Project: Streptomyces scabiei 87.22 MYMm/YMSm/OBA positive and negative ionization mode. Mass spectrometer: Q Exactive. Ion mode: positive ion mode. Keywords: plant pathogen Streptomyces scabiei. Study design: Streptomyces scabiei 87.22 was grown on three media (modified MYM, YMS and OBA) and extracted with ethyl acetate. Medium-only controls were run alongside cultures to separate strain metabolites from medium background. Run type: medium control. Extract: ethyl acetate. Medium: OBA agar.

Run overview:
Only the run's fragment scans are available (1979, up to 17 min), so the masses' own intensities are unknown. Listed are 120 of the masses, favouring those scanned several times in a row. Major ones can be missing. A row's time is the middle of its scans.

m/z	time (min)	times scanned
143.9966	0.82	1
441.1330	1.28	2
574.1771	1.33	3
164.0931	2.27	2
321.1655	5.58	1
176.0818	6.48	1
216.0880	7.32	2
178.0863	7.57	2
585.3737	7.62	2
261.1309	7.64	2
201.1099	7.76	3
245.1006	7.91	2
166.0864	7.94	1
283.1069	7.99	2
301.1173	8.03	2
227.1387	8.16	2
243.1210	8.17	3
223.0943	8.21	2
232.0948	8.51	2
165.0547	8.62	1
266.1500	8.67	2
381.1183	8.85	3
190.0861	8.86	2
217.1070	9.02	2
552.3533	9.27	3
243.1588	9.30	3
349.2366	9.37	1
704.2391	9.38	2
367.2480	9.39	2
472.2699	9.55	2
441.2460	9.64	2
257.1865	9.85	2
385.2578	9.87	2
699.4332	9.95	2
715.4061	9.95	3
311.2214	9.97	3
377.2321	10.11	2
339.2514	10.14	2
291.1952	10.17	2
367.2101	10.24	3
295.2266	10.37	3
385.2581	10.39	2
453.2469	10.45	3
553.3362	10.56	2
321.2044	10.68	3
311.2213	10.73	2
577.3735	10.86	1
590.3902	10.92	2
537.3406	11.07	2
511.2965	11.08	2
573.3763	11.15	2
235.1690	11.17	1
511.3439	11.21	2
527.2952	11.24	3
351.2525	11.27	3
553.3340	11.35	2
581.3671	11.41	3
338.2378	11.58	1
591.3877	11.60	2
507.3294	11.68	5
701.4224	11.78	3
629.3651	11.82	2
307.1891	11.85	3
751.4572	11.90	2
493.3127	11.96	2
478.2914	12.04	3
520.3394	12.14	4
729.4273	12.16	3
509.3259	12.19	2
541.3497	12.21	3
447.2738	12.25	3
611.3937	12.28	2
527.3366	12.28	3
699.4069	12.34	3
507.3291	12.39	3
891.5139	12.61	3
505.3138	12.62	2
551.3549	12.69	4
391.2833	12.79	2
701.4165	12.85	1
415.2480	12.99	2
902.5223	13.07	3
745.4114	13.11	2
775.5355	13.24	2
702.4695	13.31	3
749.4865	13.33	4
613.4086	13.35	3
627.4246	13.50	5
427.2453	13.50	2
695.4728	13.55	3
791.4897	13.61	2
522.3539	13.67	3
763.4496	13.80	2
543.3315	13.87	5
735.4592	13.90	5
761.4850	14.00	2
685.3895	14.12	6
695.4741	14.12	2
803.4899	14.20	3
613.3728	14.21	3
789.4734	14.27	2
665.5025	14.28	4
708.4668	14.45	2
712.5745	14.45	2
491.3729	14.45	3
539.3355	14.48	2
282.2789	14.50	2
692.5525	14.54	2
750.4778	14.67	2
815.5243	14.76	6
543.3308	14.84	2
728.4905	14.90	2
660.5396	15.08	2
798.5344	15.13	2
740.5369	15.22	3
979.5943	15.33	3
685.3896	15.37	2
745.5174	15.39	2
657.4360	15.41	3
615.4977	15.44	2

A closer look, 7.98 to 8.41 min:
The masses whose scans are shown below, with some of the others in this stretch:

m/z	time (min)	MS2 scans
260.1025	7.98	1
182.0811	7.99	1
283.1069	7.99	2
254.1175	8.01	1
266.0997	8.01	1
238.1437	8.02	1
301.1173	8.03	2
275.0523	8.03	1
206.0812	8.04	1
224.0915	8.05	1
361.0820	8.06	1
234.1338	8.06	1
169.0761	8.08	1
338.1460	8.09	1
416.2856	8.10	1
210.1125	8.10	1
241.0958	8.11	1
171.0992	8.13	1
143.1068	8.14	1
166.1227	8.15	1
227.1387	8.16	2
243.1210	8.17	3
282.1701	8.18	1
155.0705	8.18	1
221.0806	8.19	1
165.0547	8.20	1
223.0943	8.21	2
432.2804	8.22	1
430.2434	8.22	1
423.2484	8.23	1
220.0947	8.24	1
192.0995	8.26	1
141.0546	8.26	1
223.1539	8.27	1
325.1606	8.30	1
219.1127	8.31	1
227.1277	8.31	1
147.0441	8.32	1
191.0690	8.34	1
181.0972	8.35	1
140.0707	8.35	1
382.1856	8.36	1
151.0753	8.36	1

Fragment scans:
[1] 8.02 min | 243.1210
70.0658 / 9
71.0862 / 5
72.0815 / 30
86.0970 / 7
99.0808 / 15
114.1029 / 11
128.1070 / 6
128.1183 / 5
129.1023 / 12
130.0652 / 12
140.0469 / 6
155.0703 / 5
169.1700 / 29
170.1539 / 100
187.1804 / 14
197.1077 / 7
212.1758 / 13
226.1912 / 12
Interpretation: Low-mass fragments fit 130.0652 C9H8N+, 128.1183 C6H14N3+, 114.1029 C5H12N3+, 99.0808 C6H11O+, 86.0970 C5H12N+.

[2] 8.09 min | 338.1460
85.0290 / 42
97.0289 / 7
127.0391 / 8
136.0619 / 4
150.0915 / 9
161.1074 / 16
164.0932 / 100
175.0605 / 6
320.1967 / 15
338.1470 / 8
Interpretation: Assigned product ions: 164.0932 C7H10N5+, 85.0290 C4H5O2+. Likely formula C14H19N5O5 ([M+H]+, ion C14H20N5O5+).

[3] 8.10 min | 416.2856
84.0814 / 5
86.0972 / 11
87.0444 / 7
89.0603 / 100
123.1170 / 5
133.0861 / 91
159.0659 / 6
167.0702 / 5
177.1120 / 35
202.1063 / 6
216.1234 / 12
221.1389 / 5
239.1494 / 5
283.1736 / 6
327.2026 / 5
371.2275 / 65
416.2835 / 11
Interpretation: Assigned ions: 371.2275 C16H35O9+, 177.1120 C8H17O4+, 133.0861 C6H13O3+, 89.0603 C4H9O2+. Likely formula C18H38O9 ([M+NH4]+, ion C18H42NO9+).
Possible structures for C18H38O9 [M+NH4]+ (probability): 0.41 3,6,9,12,15,18,21,24-octaoxahexacosan-1-ol, CCOCCOCCOCCOCCOCCOCCOCCOCCO; 0.59 not listed

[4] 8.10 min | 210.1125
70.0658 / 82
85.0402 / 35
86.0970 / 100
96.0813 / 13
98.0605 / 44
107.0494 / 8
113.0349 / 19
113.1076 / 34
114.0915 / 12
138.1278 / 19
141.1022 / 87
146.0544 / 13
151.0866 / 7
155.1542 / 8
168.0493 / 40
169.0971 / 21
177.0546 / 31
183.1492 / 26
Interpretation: Ion formula probably C11H16NO3+. Much of the strong signal is not assigned to this ion.

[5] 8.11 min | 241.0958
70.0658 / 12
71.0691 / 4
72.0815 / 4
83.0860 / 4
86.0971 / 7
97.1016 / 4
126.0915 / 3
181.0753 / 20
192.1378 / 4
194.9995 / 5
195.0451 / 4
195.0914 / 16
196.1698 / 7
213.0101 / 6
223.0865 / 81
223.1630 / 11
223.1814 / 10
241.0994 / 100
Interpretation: Neutral losses: H2O to 223.0865, CH2O2 to 195.0914, C2H4O2 to 181.0753. Low-mass fragments fit 86.0971 C5H12N+.

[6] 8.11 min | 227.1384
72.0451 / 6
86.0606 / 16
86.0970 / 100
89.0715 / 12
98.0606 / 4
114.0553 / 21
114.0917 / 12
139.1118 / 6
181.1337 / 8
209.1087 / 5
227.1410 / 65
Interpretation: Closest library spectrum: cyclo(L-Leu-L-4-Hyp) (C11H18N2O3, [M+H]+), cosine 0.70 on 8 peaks; too weak to name it. Candidate ion formulas, none certain: C11H19N2O3+ 0.89. Top candidate: [M+H]+ of C11H18N2O3. Low-mass fragments fit 114.0917 C6H12NO+, 114.0553 C5H8NO2+, 89.0715 C3H9N2O+, 86.0970 C5H12N+, 86.0606 C4H8NO+. Often a marker: 86.0970 (leucine or isoleucine immonium); isomers are possible.

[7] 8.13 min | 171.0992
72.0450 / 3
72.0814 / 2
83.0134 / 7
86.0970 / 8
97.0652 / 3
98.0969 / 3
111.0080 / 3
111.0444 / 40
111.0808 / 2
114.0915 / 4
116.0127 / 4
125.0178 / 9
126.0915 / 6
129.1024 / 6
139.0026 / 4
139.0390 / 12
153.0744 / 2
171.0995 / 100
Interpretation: Low-mass fragments fit 129.1024 C6H13N2O+, 126.0915 C7H12NO+, 114.0915 C6H12NO+, 111.0444 C6H7O2+, 98.0969 C6H12N+.

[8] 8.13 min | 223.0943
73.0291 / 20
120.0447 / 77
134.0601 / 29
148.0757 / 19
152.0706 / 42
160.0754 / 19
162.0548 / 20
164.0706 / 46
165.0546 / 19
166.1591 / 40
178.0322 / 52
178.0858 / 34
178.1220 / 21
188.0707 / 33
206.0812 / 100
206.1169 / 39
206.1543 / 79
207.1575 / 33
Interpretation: Low-mass fragments fit 152.0706 C8H10NO2+, 148.0757 C9H10NO+.

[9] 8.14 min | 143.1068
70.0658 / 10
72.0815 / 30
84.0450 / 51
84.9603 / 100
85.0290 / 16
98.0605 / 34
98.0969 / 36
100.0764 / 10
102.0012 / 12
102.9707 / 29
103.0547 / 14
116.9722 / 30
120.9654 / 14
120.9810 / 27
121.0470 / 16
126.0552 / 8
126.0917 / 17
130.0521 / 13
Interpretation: Ion formula probably C8H15O2+. Much of the strong signal is not assigned to this ion.

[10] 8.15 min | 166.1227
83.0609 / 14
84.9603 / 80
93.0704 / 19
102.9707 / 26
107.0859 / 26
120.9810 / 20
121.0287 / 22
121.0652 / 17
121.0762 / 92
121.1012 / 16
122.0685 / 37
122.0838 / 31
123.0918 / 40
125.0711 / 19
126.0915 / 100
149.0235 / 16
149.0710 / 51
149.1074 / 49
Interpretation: Composition C10H16NO+; not identified further. Much of the strong signal is not assigned to this ion.

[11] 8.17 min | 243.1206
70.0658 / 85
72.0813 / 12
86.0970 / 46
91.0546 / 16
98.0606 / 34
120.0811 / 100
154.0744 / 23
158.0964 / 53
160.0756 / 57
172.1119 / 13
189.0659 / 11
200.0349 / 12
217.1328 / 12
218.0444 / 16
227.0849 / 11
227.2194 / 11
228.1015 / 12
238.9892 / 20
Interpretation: Low-mass fragments fit 160.0756 C10H10NO+, 120.0811 C8H10N+, 98.0606 C5H8NO+, 91.0546 C7H7+, 86.0970 C5H12N+. Often a marker: 120.0811 (phenylalanine immonium), 91.0546 (benzyl or tropylium), 86.0970 (leucine or isoleucine immonium); isomers are possible.

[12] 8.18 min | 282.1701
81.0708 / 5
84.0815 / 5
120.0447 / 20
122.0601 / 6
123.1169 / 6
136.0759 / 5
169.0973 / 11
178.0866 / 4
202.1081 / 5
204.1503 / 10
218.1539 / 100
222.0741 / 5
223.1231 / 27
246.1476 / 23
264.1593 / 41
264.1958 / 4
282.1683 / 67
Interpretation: Candidate ion formulas, none certain: C15H24NO4+ 0.93. Top candidate: [M+H]+ of C15H23NO4. Neutral losses: H2O to 264.1593, CH2O2 + H2O to 218.1539. Low-mass fragments fit 136.0759 C8H10NO+, 123.1169 C9H15+, 122.0601 C7H8NO+.

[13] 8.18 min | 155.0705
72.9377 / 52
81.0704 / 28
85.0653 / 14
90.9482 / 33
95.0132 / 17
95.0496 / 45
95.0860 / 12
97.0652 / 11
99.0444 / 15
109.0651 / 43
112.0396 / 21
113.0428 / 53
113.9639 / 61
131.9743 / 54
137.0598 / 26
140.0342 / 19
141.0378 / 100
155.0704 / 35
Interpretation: Composition C8H11O3+; not identified further. Much of the strong signal is not assigned to this ion.

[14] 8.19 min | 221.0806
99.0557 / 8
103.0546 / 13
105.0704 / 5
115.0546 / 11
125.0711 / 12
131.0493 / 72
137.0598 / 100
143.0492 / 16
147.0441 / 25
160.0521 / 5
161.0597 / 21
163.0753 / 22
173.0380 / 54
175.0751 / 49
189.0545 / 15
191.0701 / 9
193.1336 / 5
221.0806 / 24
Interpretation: Composition C12H13O4+; not identified further.

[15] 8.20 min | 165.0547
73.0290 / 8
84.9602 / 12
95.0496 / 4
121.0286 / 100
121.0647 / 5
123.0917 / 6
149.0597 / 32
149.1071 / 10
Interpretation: Composition C9H9O3+; not identified further.

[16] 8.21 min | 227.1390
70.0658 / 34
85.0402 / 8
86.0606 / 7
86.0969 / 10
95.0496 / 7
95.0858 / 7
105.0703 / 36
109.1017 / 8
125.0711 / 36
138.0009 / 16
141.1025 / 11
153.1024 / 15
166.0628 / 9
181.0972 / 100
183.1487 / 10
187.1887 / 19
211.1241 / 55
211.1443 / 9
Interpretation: Ion formula probably C11H19N2O3+.

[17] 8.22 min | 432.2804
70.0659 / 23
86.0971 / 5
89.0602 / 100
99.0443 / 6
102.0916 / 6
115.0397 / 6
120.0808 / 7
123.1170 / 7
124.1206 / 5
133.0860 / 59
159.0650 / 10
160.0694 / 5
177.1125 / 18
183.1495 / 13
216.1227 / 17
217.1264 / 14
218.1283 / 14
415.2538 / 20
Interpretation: Ion formula probably C18H42NO10+.

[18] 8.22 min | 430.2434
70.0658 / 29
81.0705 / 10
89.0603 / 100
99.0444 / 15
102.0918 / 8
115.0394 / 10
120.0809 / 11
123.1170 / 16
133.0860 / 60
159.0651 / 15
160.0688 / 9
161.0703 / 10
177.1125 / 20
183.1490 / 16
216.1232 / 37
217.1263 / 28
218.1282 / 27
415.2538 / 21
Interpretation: Ion formula probably C21H36NO8+. This spectrum alone may not be enough to confirm it.

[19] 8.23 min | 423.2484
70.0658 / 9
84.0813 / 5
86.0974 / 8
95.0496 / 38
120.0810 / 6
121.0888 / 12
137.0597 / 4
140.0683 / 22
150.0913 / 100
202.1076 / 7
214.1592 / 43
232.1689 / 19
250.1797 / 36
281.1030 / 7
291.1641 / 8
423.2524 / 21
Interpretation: Ion formula probably C22H35N2O6+. A better scan would help confirm this.

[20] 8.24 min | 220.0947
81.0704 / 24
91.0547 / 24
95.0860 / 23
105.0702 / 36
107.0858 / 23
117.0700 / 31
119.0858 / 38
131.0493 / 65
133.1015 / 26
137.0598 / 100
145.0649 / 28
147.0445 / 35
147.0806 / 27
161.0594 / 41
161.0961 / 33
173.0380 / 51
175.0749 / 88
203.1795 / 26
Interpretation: Low-mass fragments fit 119.0858 C9H11+, 105.0702 C8H9+, 95.0860 C7H11+, 91.0547 C7H7+, 81.0704 C6H9+. Often a marker: 91.0547 (benzyl or tropylium); isomers are possible.

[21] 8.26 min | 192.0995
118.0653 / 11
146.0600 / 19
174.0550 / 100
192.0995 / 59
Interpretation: Low-mass fragments fit 146.0600 C9H8NO+, 118.0653 C8H8N+.

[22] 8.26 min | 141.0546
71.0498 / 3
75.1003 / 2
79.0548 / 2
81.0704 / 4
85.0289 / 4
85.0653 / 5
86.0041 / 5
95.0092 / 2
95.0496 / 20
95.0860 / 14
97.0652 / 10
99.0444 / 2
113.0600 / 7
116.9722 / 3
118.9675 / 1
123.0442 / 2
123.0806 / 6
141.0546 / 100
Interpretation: Likely formula C7H8O3 ([M+H]+, ion C7H9O3+).
Possible structures for C7H8O3 [M+H]+ (probability): 0.17 Furfuryl acetate, CC(=O)OCc1ccco1; 0.83 not listed

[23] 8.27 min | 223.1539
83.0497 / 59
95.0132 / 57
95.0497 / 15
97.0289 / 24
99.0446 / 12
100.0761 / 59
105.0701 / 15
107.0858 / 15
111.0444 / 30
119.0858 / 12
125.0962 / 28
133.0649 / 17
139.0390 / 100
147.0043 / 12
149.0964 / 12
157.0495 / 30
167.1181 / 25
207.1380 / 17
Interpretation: Peaks explained: 125.0962 C8H13O+, 111.0444 C6H7O2+, 107.0858 C8H11+, 105.0701 C8H9+, 97.0289 C5H5O2+, 83.0497 C5H7O+. Ion formula probably C10H23O5+.

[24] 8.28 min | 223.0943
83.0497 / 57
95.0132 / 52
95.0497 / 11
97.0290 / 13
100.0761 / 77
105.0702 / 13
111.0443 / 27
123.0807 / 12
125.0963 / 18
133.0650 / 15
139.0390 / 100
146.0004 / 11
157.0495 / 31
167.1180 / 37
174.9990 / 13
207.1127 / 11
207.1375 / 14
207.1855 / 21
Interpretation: Ion formula probably C10H16NaO4+. This spectrum alone may not be enough to confirm it.

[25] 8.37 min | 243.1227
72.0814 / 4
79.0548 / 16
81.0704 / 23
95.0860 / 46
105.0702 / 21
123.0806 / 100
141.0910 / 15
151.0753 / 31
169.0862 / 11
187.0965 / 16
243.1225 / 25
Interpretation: Composition C12H19O5+; not identified further.

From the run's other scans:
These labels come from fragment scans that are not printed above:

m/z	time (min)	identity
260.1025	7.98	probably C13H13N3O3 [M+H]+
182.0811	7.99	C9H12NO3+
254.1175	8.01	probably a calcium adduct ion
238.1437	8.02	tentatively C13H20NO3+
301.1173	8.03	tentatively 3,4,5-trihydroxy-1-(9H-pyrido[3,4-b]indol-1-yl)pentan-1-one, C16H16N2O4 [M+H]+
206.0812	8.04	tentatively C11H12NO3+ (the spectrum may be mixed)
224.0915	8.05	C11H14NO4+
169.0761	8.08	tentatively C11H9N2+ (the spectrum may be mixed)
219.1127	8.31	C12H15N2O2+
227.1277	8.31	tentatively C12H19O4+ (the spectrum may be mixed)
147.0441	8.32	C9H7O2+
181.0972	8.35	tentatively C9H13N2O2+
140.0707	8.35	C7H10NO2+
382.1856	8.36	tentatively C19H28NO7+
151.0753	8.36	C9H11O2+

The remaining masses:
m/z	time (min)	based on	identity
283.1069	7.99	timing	probably [M+H-H2O]+ of the molecule that gives 301.1173 (C16H16N2O4)
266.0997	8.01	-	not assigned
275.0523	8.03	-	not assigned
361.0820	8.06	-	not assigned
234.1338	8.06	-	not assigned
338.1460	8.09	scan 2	probably C14H19N5O5 [M+H]+
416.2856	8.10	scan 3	probably C18H38O9 [M+NH4]+
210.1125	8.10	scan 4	tentatively C11H16NO3+ (the spectrum may be mixed)
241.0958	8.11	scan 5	not assigned
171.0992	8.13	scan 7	not assigned
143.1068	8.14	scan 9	tentatively C8H15O2+ (the spectrum may be mixed)
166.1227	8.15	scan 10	probably C10H16NO+ (the spectrum may be mixed)
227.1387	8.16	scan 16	tentatively C11H19N2O3+
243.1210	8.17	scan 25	C12H19O5+
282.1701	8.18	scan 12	not assigned
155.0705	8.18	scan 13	probably C8H11O3+ (the spectrum may be mixed)
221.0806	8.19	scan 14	C12H13O4+
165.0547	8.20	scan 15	C9H9O3+
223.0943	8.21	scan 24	tentatively C10H16NaO4+
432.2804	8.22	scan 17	tentatively C18H42NO10+
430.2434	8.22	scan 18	tentatively C21H36NO8+
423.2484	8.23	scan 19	tentatively C22H35N2O6+
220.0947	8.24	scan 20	not assigned
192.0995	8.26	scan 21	not assigned
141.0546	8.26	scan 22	probably C7H8O3 [M+H]+
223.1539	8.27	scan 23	tentatively C10H23O5+
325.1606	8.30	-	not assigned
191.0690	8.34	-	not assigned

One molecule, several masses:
- At 8.03 min, 2 masses probably come from one molecule, tentatively 3,4,5-trihydroxy-1-(9H-pyrido[3,4-b]indol-1-yl)pentan-1-one (C16H16N2O4): 301.1173 [M+H]+ and 283.1069 [M+H-H2O]+.